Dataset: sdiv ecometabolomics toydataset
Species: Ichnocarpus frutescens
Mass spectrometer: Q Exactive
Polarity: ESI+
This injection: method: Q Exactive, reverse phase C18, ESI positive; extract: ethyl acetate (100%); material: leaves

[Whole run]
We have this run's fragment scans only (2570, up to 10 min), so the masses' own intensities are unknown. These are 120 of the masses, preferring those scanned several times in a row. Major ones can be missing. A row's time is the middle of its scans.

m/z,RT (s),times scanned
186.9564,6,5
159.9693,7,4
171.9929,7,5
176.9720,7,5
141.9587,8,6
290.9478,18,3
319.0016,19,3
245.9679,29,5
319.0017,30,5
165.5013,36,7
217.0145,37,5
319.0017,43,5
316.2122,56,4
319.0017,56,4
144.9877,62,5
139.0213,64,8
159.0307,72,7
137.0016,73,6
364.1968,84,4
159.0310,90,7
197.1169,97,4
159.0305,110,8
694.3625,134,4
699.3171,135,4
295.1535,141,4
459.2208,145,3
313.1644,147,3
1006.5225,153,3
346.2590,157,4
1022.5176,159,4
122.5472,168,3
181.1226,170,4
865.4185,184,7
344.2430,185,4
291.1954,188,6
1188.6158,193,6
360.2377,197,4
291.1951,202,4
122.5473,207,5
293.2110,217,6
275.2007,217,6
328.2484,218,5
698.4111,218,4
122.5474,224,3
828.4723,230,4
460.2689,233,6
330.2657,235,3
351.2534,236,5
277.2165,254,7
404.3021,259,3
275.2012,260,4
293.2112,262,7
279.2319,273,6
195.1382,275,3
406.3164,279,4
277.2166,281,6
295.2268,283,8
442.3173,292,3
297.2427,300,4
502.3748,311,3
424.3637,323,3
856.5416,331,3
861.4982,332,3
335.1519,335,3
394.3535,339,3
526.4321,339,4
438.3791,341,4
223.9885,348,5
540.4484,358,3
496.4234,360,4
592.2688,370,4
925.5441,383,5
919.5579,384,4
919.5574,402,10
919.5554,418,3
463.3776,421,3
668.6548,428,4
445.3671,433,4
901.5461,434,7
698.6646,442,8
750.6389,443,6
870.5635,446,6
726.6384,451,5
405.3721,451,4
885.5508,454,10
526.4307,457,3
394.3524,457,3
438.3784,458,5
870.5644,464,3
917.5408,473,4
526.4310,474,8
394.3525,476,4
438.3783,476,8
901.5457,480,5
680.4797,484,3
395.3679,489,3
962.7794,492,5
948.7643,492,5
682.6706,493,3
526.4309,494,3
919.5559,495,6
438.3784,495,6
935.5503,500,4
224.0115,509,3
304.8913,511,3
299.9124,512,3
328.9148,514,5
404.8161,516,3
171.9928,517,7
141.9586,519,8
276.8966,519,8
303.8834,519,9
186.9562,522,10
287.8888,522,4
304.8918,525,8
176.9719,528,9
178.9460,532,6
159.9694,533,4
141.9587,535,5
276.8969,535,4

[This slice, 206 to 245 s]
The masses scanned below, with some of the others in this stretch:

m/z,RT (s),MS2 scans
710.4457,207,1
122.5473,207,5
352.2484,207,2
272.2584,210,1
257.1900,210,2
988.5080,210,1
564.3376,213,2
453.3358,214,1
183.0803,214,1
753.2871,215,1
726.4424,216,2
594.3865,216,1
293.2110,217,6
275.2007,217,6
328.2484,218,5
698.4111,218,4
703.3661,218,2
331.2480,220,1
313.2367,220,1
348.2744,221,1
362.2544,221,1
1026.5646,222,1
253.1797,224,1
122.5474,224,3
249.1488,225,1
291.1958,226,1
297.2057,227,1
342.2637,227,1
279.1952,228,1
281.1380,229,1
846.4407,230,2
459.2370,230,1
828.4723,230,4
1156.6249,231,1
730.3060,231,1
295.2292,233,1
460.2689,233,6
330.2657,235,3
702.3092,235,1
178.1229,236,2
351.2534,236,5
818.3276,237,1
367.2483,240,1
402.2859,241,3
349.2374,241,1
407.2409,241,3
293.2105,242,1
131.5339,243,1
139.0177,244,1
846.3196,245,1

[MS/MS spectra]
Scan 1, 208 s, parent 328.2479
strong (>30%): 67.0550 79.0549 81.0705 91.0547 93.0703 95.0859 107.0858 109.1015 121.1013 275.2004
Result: Likely formula C18H30O4 ([M+NH4]+, ion C18H34NO4+). (p = 0.96).
Annotated peaks:
  67.0550 C5H7+
  79.0549 C6H7+
  81.0705 C6H9+
  91.0547 C7H7+
  93.0703 C7H9+
  95.0859 C7H11+
  107.0858 C8H11+
  109.1015 C8H13+
  121.1013 C9H13+
  275.2004 C18H27O2+ (loss of 2 H2O + NH3)

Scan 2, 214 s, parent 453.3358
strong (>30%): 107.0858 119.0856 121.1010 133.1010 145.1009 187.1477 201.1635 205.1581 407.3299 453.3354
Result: Ion formula C30H45O3+; adduct and structure open. (p = 0.99). Likely class: Prenol lipids.
Annotated peaks:
  107.0858 C8H11+
  119.0856 C9H11+
  121.1010 C9H13+
  133.1010 C10H13+
  145.1009 C11H13+
  187.1477 C14H19+
  201.1635 C15H21+
  205.1581 C14H21O+
  407.3299 C29H43O+ (loss of CH2O2)
  453.3354 precursor

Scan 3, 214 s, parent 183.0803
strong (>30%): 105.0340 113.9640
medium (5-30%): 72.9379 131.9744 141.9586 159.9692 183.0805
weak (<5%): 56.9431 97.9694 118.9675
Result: [M+H]+ of C13H10O, probably Benzophenone, O=C(c1ccccc1)c1ccccc1. (p = 0.83).
Annotated peaks:
  105.0340 C7H5O+ benzoyl
  183.0805 precursor
Chance of each structure for C13H10O [M+H]+:
  0.83 Benzophenone, O=C(c1ccccc1)c1ccccc1
  0.17 none of these

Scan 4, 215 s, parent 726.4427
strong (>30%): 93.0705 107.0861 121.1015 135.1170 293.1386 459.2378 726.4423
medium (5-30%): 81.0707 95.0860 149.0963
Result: Likely formula C38H60O12 ([M+NH4]+, ion C38H64NO12+). (p = 0.95).
Annotated peaks:
  81.0707 C6H9+
  93.0705 C7H9+
  95.0860 C7H11+
  107.0861 C8H11+
  121.1015 C9H13+
  135.1170 C10H15+
  149.0963 C10H13O+
  293.1386 C16H21O5+
  726.4423 precursor

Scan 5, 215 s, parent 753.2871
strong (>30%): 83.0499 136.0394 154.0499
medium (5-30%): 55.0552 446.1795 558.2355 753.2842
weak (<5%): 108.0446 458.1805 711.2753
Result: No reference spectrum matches. No confident formula. By mass alone: 83.0499 C5H7O+, 55.0552 C4H7+.

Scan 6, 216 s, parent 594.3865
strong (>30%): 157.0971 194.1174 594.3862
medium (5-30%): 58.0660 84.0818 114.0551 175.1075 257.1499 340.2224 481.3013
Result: Likely formula C30H51N5O7 ([M+H]+, ion C30H52N5O7+). (p = 0.94). Likely class: Peptidomimetics.
Annotated peaks:
  58.0660 C3H8N+
  84.0818 C5H10N+
  114.0551 C5H8NO2+
  157.0971 C7H13N2O2+
  175.1075 C7H15N2O3+
  194.1174 C11H16NO2+
  257.1499 C12H21N2O4+
  340.2224 C17H30N3O4+
  481.3013 C24H41N4O6+
  594.3862 precursor

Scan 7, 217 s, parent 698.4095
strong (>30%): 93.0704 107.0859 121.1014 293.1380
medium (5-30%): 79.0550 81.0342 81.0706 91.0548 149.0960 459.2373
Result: Likely formula C36H56O12 ([M+NH4]+, ion C36H60NO12+). (p = 0.99).
Annotated peaks:
  79.0550 C6H7+
  81.0342 C5H5O+
  81.0706 C6H9+
  91.0548 C7H7+
  93.0704 C7H9+
  107.0859 C8H11+
  121.1014 C9H13+
  149.0960 C10H13O+
  293.1380 C16H21O5+

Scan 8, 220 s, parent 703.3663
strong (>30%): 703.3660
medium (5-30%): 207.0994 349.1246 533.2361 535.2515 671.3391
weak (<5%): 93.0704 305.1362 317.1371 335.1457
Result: Elutes with scan 7, and together they fit one molecule, C36H56O12, as [M+NH4]+ there and [M+Na]+ here. The ion is then C36H56NaO12+.
Annotated peaks:
  93.0704 C7H9+
  207.0994 C10H16NaO3+
  305.1362 C15H22NaO5+
  671.3391 C35H52NaO11+ (loss of CH4O)
  703.3660 precursor

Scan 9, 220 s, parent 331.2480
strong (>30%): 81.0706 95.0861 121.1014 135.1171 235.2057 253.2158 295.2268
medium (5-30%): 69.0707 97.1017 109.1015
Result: Likely formula C18H34O5 ([M+H]+, ion C18H35O5+). (p = 0.99).
Annotated peaks:
  69.0707 C5H9+
  81.0706 C6H9+
  95.0861 C7H11+
  97.1017 C7H13+
  109.1015 C8H13+
  121.1014 C9H13+
  135.1171 C10H15+
  235.2057 C16H27O+
  253.2158 C16H29O2+ (loss of C2H6O3)
  295.2268 C18H31O3+ (loss of 2 H2O)

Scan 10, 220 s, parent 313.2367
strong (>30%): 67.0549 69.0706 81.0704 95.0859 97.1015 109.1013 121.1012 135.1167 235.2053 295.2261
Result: Comes out with scan 9, and the two masses fit one molecule, C18H34O5, as [M+H]+ there and [M+H-H2O]+ here. That would make the ion C18H33O4+.
Annotated peaks:
  67.0549 C5H7+
  69.0706 C5H9+
  81.0704 C6H9+
  95.0859 C7H11+
  97.1015 C7H13+
  109.1013 C8H13+
  121.1012 C9H13+
  135.1167 C10H15+
  295.2261 C18H31O3+ (loss of H2O)

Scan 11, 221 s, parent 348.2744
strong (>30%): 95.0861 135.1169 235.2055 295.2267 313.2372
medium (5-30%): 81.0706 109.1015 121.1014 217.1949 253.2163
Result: Comes out with scan 9, and together they fit one molecule, C18H34O5, as [M+H]+ there and [M+NH4]+ here. The ion is then C18H38NO5+.
Annotated peaks:
  81.0706 C6H9+
  95.0861 C7H11+
  109.1015 C8H13+
  121.1014 C9H13+
  135.1169 C10H15+
  217.1949 C16H25+
  235.2055 C16H27O+
  253.2163 C16H29O2+
  295.2267 C18H31O3+ (loss of 2 H2O + NH3)
  313.2372 C18H33O4+ (loss of H2O + NH3)

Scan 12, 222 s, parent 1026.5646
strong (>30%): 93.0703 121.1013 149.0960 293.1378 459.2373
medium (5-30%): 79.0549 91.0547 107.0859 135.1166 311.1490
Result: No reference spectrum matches. No confident formula. By mass alone: 135.1166 C10H15+, 121.1013 C9H13+, 107.0859 C8H11+, 93.0703 C7H9+, 91.0547 C7H7+, 79.0549 C6H7+.

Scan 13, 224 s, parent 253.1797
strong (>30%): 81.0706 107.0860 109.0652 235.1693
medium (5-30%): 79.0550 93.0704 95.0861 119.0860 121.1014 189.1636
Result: Ion formula C15H25O3+; adduct and structure open. (p = 1.00).
Annotated peaks:
  79.0550 C6H7+
  81.0706 C6H9+
  93.0704 C7H9+
  95.0861 C7H11+
  107.0860 C8H11+
  109.0652 C7H9O+
  119.0860 C9H11+
  121.1014 C9H13+
  189.1636 C14H21+ (loss of CH2O2 + H2O)
  235.1693 C15H23O2+ (loss of H2O)

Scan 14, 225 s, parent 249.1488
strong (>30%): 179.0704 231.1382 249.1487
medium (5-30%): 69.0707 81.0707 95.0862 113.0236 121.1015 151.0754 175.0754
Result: Likely formula C15H20O3 ([M+H]+, ion C15H21O3+). (p = 0.77).
Annotated peaks:
  69.0707 C5H9+
  81.0707 C6H9+
  95.0862 C7H11+
  113.0236 C5H5O3+
  121.1015 C9H13+
  151.0754 C9H11O2+ (loss of C6H10O)
  175.0754 C11H11O2+ (loss of C4H10O)
  179.0704 C10H11O3+ (loss of C5H10)
  231.1382 C15H19O2+ (loss of H2O)
  249.1487 precursor

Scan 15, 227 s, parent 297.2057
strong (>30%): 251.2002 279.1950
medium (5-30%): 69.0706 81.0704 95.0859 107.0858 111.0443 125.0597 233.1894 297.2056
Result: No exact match. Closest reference: 2-(6-hydroxy-6-methyloctyl)-2H-furan-5-one, CCC(C)(O)CCCCCC1C=CC(=O)O1 ([M+H-H2O]+ 209.1536), shifted by +88.0524 (+C4H8O2). That gives C17H29O4+. The scaffold is a hypothesis.
Annotated peaks:
  69.0706 C5H9+
  81.0704 C6H9+
  95.0859 C7H11+
  107.0858 C8H11+
  125.0597 C7H9O2+
  251.2002 C16H27O2+ (loss of CH2O2)
  279.1950 C17H27O3+ (loss of H2O)
  297.2056 precursor

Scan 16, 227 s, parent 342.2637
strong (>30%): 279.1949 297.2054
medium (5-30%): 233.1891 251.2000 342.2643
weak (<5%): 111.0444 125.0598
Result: Ion formula C19H36NO4+; adduct and structure open. (p = 0.99).
Annotated peaks:
  233.1891 C16H25O+
  251.2000 C16H27O2+ (loss of C3H9NO2)
  279.1949 C17H27O3+
  297.2054 C17H29O4+ (loss of C2H7N)
  342.2643 precursor

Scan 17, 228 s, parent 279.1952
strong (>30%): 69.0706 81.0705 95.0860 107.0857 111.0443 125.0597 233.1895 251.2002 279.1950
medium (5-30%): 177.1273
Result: Ion formula C17H27O3+; adduct and structure open. (p = 0.96).
Annotated peaks:
  69.0706 C5H9+
  81.0705 C6H9+
  95.0860 C7H11+
  107.0857 C8H11+
  111.0443 C6H7O2+
  125.0597 C7H9O2+
  177.1273 C12H17O+
  233.1895 C16H25O+ (loss of CH2O2)
  251.2002 C16H27O2+ (loss of CO)
  279.1950 precursor

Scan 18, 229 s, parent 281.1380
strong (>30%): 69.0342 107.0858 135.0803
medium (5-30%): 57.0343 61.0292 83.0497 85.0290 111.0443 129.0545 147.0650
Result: Ion formula C15H21O5+; adduct and structure open. (p = 1.00).
Annotated peaks:
  57.0343 C3H5O+
  61.0292 C2H5O2+
  69.0342 C4H5O+
  83.0497 C5H7O+
  85.0290 C4H5O2+
  107.0858 C8H11+
  111.0443 C6H7O2+
  129.0545 C6H9O3+
  135.0803 C9H11O+
  147.0650 C6H11O4+
Chance of each structure for C15H22O6 [M+H-H2O]+:
  0.27 Cc1ccc(C2OC(CO)C(O)C(C(O)CO)O2)cc1C
  0.09 Cc1ccc(C2OCC(O)C(C(O)C(O)CO)O2)cc1C
  0.07 Cc1ccc(C2OCC(O)C(C(O)C(O)CO)O2)c(C)c1
  0.57 none of these

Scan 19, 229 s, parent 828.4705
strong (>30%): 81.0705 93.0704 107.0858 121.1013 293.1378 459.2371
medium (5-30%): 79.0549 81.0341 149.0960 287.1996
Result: Likely formula C42H66O15 ([M+NH4]+, ion C42H70NO15+). (p = 0.98).
Annotated peaks:
  79.0549 C6H7+
  81.0341 C5H5O+
  81.0705 C6H9+
  93.0704 C7H9+
  107.0858 C8H11+
  121.1013 C9H13+
  149.0960 C10H13O+
  287.1996 C19H27O2+
  293.1378 C16H21O5+
  459.2371 C26H35O7+

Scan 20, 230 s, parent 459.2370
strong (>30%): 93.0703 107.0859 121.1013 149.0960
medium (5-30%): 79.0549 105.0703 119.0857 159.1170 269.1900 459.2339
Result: Ion formula C26H35O7+; adduct and structure open. (p = 0.96).
Annotated peaks:
  79.0549 C6H7+
  93.0703 C7H9+
  105.0703 C8H9+
  107.0859 C8H11+
  119.0857 C9H11+
  121.1013 C9H13+
  149.0960 C10H13O+
  159.1170 C12H15+
  269.1900 C19H25O+
  459.2339 precursor

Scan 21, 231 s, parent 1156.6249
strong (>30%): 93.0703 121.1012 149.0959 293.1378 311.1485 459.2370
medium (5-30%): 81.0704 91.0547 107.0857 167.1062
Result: Tentative composition C58H94NO22+. (p = 0.53). Likely class: Prenol lipids.
Annotated peaks:
  81.0704 C6H9+
  91.0547 C7H7+
  93.0703 C7H9+
  107.0857 C8H11+
  121.1012 C9H13+
  149.0959 C10H13O+
  167.1062 C10H15O2+
  293.1378 C16H21O5+
  311.1485 C16H23O6+
  459.2370 C26H35O7+
Chance of each structure for C58H90O22 [M+NH4]+:
  0.14 CC=C(C)C(=O)OC1C(OC(=O)C(C)=CC)C2(CO)C(O)CC3(C)C(=CCC4C5(C)CCC(OC6OC(C(=O)O)C(O)C(OC7OC(C)C(O)C(OC8OC(CO)C(O)C(O)C8O)C7O)C6O)C(C)(C)C5CCC43C)C2CC1(C)C
  0.06 CC=C(C)C(=O)OC1C(OC(=O)C(C)=CC)C2(CO)C(O)CC3(C)C(=CCC4C5(C)CCC(OC6OC(C(=O)O)C(O)C(COC7OCC(O)C(O)C7O)C6OC6OC(CO)C(O)C(O)C6O)C(C)(C)C5CCC43C)C2CC1(C)C
  0.06 CC=C(C)C(=O)OC1C(OC(=O)C(C)=CC)C2(CO)C(O)CC3(C)C(=CCC4C5(C)CCC(OC6OC(C(=O)O)C(O)C(OC7OC(CO)C(O)C7O)CC6OC6OC(CO)C(O)C(O)C6O)C(C)(C)C5CCC43C)C2CC1(C)C
  0.05 CC=C(C)C(=O)CC1C(OC(=O)C(C)=CC)C(C)(C)CC2C3=CCC4C5(C)CCC(OC6OC(C(=O)O)C(O)C(OC7OC(CO)C(O)C7O)C6OC6OC(CO)C(O)C(O)C6O)C(C)(C)C5CCC4(C)C3(C)C(O)C(O)C21CO
  0.04 Acutanguloside F methyl ester, CC=C(C)C(=O)OC1C(OC(=O)C(C)=CC)C2(CO)C(O)CC3(C)C(=CCC4C5(C)CCC(OC6OC(C(=O)OC)C(O)C(OC7OCC(O)C(O)C7O)C6OC6OC(CO)C(O)C(O)C6O)C(C)(C)C5CCC43C)C2CC1(C)C
  0.65 none of these

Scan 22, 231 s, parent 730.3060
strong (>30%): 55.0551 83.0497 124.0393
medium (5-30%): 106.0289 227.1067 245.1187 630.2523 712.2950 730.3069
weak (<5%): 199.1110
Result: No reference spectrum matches. Tentative formulas, best first: C35H49NNaO14+, score 0.17. By mass alone: 55.0551 C4H7+.

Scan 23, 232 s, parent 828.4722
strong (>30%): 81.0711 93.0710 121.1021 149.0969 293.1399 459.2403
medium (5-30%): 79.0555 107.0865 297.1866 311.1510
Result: Likely formula C42H66O15 ([M+NH4]+, ion C42H70NO15+). (p = 0.98).
Annotated peaks:
  79.0555 C6H7+
  81.0711 C6H9+
  93.0710 C7H9+
  107.0865 C8H11+
  121.1021 C9H13+
  149.0969 C10H13O+
  293.1399 C16H21O5+
  297.1866 C20H25O2+
  311.1510 C16H23O6+
  459.2403 C26H35O7+

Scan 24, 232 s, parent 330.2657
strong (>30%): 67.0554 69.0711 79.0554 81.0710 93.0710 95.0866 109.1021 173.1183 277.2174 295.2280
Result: Ion C18H36NO4+; neutral C18H32O4, RDBE 3; structure open.
Annotated peaks:
  67.0554 C5H7+
  69.0711 C5H9+
  79.0554 C6H7+
  81.0710 C6H9+
  93.0710 C7H9+
  95.0866 C7H11+
  109.1021 C8H13+
  173.1183 C9H17O3+
  277.2174 C18H29O2+ (loss of 2 H2O + NH3)
  295.2280 C18H31O3+ (loss of H2O + NH3)

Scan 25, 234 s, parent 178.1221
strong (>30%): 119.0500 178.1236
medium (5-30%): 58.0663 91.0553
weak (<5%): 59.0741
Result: Ion formula C11H16NO+; adduct and structure open. (p = 1.00). Likely class: Benzene and substituted derivatives.
Annotated peaks:
  58.0663 C3H8N+
  91.0553 C7H7+ (loss of C4H9NO)
  119.0500 C8H7O+ (loss of C3H9N)
  178.1236 precursor
Chance of each structure for C11H16NO [M]+:
  0.34 (3-formylphenyl)methyl-trimethylazanium, C[N+](C)(C)Cc1cccc(C=O)c1
  0.27 (2-formylphenyl)methyl-trimethylazanium, C[N+](C)(C)Cc1ccccc1C=O
  0.16 trimethyl(phenacyl)azanium, C[N+](C)(C)CC(=O)c1ccccc1
  0.04 (4-formylphenyl)methyl-trimethylazanium, C[N+](C)(C)Cc1ccc(C=O)cc1
  0.19 none of these

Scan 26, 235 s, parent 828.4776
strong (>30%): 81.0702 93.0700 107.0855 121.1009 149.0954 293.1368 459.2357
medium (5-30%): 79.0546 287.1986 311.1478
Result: Likely formula C42H66O15 ([M+NH4]+, ion C42H70NO15+). (p = 0.98).
Annotated peaks:
  79.0546 C6H7+
  81.0702 C6H9+
  93.0700 C7H9+
  107.0855 C8H11+
  121.1009 C9H13+
  149.0954 C10H13O+
  311.1478 C16H23O6+
  459.2357 C26H35O7+

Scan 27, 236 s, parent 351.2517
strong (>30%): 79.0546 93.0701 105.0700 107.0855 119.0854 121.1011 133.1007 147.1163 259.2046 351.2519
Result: Ion formula C21H35O4+; adduct and structure open. (p = 1.00).
Annotated peaks:
  79.0546 C6H7+
  93.0701 C7H9+
  105.0700 C8H9+
  107.0855 C8H11+
  119.0854 C9H11+
  121.1011 C9H13+
  133.1007 C10H13+
  147.1163 C11H15+
  259.2046 C18H27O+ (loss of C3H8O3)
  351.2519 precursor

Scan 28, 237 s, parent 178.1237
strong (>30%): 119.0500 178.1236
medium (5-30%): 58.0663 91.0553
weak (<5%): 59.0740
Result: Ion formula C11H16NO+; adduct and structure open. (p = 1.00). Likely class: Benzene and substituted derivatives.
Annotated peaks:
  58.0663 C3H8N+
  91.0553 C7H7+ (loss of C4H9NO)
  119.0500 C8H7O+ (loss of C3H9N)
  178.1236 precursor
Chance of each structure for C11H16NO [M]+:
  0.34 (3-formylphenyl)methyl-trimethylazanium, C[N+](C)(C)Cc1cccc(C=O)c1
  0.27 (2-formylphenyl)methyl-trimethylazanium, C[N+](C)(C)Cc1ccccc1C=O
  0.16 trimethyl(phenacyl)azanium, C[N+](C)(C)CC(=O)c1ccccc1
  0.04 (4-formylphenyl)methyl-trimethylazanium, C[N+](C)(C)Cc1ccc(C=O)cc1
  0.19 none of these

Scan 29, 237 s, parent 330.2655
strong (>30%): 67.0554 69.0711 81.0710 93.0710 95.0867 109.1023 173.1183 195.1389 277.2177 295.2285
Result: Likely formula C18H32O4 ([M+NH4]+, ion C18H36NO4+). (p = 0.99).
Annotated peaks:
  67.0554 C5H7+
  69.0711 C5H9+
  81.0710 C6H9+
  93.0710 C7H9+
  95.0867 C7H11+
  109.1023 C8H13+
  173.1183 C9H17O3+
  277.2177 C18H29O2+ (loss of 2 H2O + NH3)
  295.2285 C18H31O3+ (loss of H2O + NH3)

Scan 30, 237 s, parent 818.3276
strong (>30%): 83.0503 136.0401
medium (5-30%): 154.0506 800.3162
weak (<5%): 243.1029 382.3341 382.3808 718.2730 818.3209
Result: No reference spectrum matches. No confident formula. Mass differences fit H2O to 800.3162. By mass alone: 83.0503 C5H7O+.

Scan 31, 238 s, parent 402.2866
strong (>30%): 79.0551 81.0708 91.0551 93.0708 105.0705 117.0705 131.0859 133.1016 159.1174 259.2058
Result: Likely formula C21H36O6 ([M+NH4]+, ion C21H40NO6+). (p = 0.98).
Annotated peaks:
  79.0551 C6H7+
  81.0708 C6H9+
  91.0551 C7H7+
  93.0708 C7H9+
  105.0705 C8H9+
  117.0705 C9H9+
  131.0859 C10H11+
  133.1016 C10H13+
  159.1174 C12H15+
  259.2058 C18H27O+

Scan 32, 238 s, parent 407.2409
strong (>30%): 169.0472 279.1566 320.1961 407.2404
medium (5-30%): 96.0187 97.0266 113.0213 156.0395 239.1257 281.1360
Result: Elutes with scan 31, and the two masses fit one molecule, C21H36O6, as [M+NH4]+ there and [M+Na]+ here. So this ion is probably C21H36NaO6+.
Annotated peaks:
  97.0266 C3H6NaO2+
  113.0213 C3H6NaO3+
  169.0472 C6H10NaO4+
  239.1257 C11H20NaO4+
  279.1566 C14H24NaO4+
  281.1360 C13H22NaO5+
  407.2404 precursor

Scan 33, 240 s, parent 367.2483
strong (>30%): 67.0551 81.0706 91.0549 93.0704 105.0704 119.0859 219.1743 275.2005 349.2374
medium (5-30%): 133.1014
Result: Appears at about the same time as scan 31, and the two masses fit one molecule, C21H36O6, as [M+NH4]+ there and [M+H-H2O]+ here. The ion is then C21H35O5+.
Annotated peaks:
  67.0551 C5H7+
  81.0706 C6H9+
  91.0549 C7H7+
  93.0704 C7H9+
  105.0704 C8H9+
  119.0859 C9H11+
  133.1014 C10H13+
  219.1743 C15H23O+
  275.2005 C18H27O2+ (loss of C3H8O3)
  349.2374 C21H33O4+ (loss of H2O)

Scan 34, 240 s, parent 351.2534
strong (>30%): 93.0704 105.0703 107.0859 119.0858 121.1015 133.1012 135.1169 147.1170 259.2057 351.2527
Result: Ion formula C21H35O4+; adduct and structure open. (p = 1.00).
Annotated peaks:
  93.0704 C7H9+
  105.0703 C8H9+
  107.0859 C8H11+
  119.0858 C9H11+
  121.1015 C9H13+
  133.1012 C10H13+
  135.1169 C10H15+
  147.1170 C11H15+
  259.2057 C18H27O+ (loss of C3H8O3)
  351.2527 precursor

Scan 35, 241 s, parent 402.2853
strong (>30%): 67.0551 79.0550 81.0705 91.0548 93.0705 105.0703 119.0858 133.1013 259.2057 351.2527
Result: Likely formula C21H36O6 ([M+NH4]+, ion C21H40NO6+). (p = 0.98).
Annotated peaks:
  67.0551 C5H7+
  79.0550 C6H7+
  81.0705 C6H9+
  91.0548 C7H7+
  93.0705 C7H9+
  105.0703 C8H9+
  119.0858 C9H11+
  133.1013 C10H13+
  259.2057 C18H27O+

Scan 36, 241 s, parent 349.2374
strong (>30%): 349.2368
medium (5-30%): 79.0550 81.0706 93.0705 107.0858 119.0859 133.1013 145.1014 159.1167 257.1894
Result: Elutes with scan 31, and together they fit one molecule, C21H36O6, as [M+NH4]+ there and [M+H-2H2O]+ here. So this ion is probably C21H33O4+.
Annotated peaks:
  79.0550 C6H7+
  81.0706 C6H9+
  93.0705 C7H9+
  107.0858 C8H11+
  119.0859 C9H11+
  133.1013 C10H13+
  145.1014 C11H13+
  159.1167 C12H15+
  257.1894 C18H25O+ (loss of C3H8O3)
  349.2368 precursor

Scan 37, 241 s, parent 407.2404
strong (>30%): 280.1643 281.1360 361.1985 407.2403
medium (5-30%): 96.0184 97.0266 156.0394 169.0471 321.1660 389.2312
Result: Elutes with scan 31, and the two masses fit one molecule, C21H36O6, as [M+NH4]+ there and [M+Na]+ here. So this ion is probably C21H36NaO6+.
Annotated peaks:
  97.0266 C3H6NaO2+
  169.0471 C6H10NaO4+
  281.1360 C13H22NaO5+
  321.1660 C16H26NaO5+ (loss of C5H10O)
  361.1985 C19H30NaO5+ (loss of C2H6O)
  389.2312 C21H34NaO5+ (loss of H2O)
  407.2403 precursor

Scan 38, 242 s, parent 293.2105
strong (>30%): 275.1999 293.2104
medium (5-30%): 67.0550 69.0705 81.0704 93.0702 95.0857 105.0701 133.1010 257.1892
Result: Likely formula C18H28O3 ([M+H]+, ion C18H29O3+). (p = 0.83).
Annotated peaks:
  67.0550 C5H7+
  69.0705 C5H9+
  81.0704 C6H9+
  93.0702 C7H9+
  95.0857 C7H11+
  105.0701 C8H9+
  133.1010 C10H13+
  257.1892 C18H25O+ (loss of 2 H2O)
  275.1999 C18H27O2+ (loss of H2O)
  293.2104 precursor
Chance of each structure for C18H28O3 [M+H]+:
  0.11 10-OPDA, CCC=CCC1C=CC(=O)C1CCCCCCCC(=O)O
  0.11 8-[3-oxo-2-[(E)-pent-2-enyl]cyclopenten-1-yl]octanoic acid, CCC=CCC1=C(CCCCCCCC(=O)O)CCC1=O
  0.78 none of these

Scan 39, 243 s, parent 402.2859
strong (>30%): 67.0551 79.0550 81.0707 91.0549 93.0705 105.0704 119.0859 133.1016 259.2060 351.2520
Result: Likely formula C21H36O6 ([M+NH4]+, ion C21H40NO6+). (p = 0.98).
Annotated peaks:
  67.0551 C5H7+
  79.0550 C6H7+
  81.0707 C6H9+
  91.0549 C7H7+
  93.0705 C7H9+
  105.0704 C8H9+
  119.0859 C9H11+
  133.1016 C10H13+
  259.2060 C18H27O+

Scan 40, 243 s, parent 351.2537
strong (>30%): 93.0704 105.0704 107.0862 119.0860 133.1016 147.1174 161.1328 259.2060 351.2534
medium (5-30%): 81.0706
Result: Ion formula C21H35O4+; adduct and structure open. (p = 1.00).
Annotated peaks:
  81.0706 C6H9+
  93.0704 C7H9+
  105.0704 C8H9+
  107.0862 C8H11+
  119.0860 C9H11+
  133.1016 C10H13+
  147.1174 C11H15+
  161.1328 C12H17+
  259.2060 C18H27O+ (loss of C3H8O3)
  351.2534 precursor

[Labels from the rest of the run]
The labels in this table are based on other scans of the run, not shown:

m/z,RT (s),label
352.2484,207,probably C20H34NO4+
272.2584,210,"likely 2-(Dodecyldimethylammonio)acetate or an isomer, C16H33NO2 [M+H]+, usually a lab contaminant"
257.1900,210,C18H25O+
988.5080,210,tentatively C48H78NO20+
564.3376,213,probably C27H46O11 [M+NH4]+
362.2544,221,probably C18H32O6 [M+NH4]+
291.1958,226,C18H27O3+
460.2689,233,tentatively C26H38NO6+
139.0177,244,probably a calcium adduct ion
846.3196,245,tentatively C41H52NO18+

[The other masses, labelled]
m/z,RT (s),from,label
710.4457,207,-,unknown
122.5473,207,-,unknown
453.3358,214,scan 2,C30H45O3+
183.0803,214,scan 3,"likely Benzophenone, C13H10O [M+H]+, usually a lab contaminant"
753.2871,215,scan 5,unknown
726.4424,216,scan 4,probably C38H60O12 [M+NH4]+
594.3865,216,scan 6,probably C30H51N5O7 [M+H]+
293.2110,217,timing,probably [M+H-H2O]+ of the molecule that gives 328.2484 (C18H30O4)
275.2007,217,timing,probably [M+H-2H2O]+ of the molecule that gives 328.2484 (C18H30O4)
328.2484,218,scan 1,probably C18H30O4 [M+NH4]+
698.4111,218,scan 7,probably C36H56O12 [M+NH4]+
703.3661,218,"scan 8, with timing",probably [M+Na]+ of the molecule that gives 698.4111 (C36H56O12)
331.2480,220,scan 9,probably C18H34O5 [M+H]+
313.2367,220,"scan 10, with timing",probably [M+H-H2O]+ of the molecule that gives 331.2480 (C18H34O5)
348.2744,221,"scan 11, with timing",probably [M+NH4]+ of the molecule that gives 331.2480 (C18H34O5)
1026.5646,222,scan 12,unknown
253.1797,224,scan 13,C15H25O3+
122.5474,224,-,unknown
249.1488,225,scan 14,probably C15H20O3 [M+H]+
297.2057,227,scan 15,C17H29O4+
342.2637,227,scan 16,C19H36NO4+
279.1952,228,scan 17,C17H27O3+
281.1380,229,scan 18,C15H21O5+
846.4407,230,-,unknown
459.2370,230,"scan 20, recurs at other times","C26H35O7+ (perhaps background, or a peak's tail)"
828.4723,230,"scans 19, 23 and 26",probably C42H66O15 [M+NH4]+
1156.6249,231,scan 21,tentatively C58H94NO22+
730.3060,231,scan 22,unknown
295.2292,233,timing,probably [M+H-H2O]+ of the molecule that gives 330.2657 (C18H32O4)
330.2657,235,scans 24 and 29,probably C18H32O4 [M+NH4]+
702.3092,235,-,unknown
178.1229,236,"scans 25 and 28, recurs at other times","C11H16NO+ (perhaps background, or a peak's tail)"
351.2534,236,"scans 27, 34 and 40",C21H35O4+
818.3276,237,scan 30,unknown
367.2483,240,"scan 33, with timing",probably [M+H-H2O]+ of the molecule that gives 402.2859 (C21H36O6)
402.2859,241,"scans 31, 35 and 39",probably C21H36O6 [M+NH4]+
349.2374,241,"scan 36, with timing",probably [M+H-2H2O]+ of the molecule that gives 402.2859 (C21H36O6)
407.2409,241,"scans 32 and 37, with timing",probably [M+Na]+ of the molecule that gives 402.2859 (C21H36O6)
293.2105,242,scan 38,probably C18H28O3 [M+H]+
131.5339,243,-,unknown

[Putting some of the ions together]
- At 218 s, 3 masses probably come from one molecule, C18H30O4: 328.2484 [M+NH4]+, 293.2110 [M+H-H2O]+ and 275.2007 [M+H-2H2O]+.
- At 218 s, 2 masses probably come from one molecule, C36H56O12: 698.4111 [M+NH4]+ and 703.3661 [M+Na]+.
- At 220 s, 3 masses probably come from one molecule, C18H34O5: 331.2480 [M+H]+, 348.2744 [M+NH4]+ and 313.2367 [M+H-H2O]+.
- At 235 s, 2 masses probably come from one molecule, C18H32O4: 330.2657 [M+NH4]+ and 295.2292 [M+H-H2O]+.
- At 241 s, 4 masses probably come from one molecule, C21H36O6: 402.2859 [M+NH4]+, 407.2409 [M+Na]+, 367.2483 [M+H-H2O]+ and 349.2374 [M+H-2H2O]+.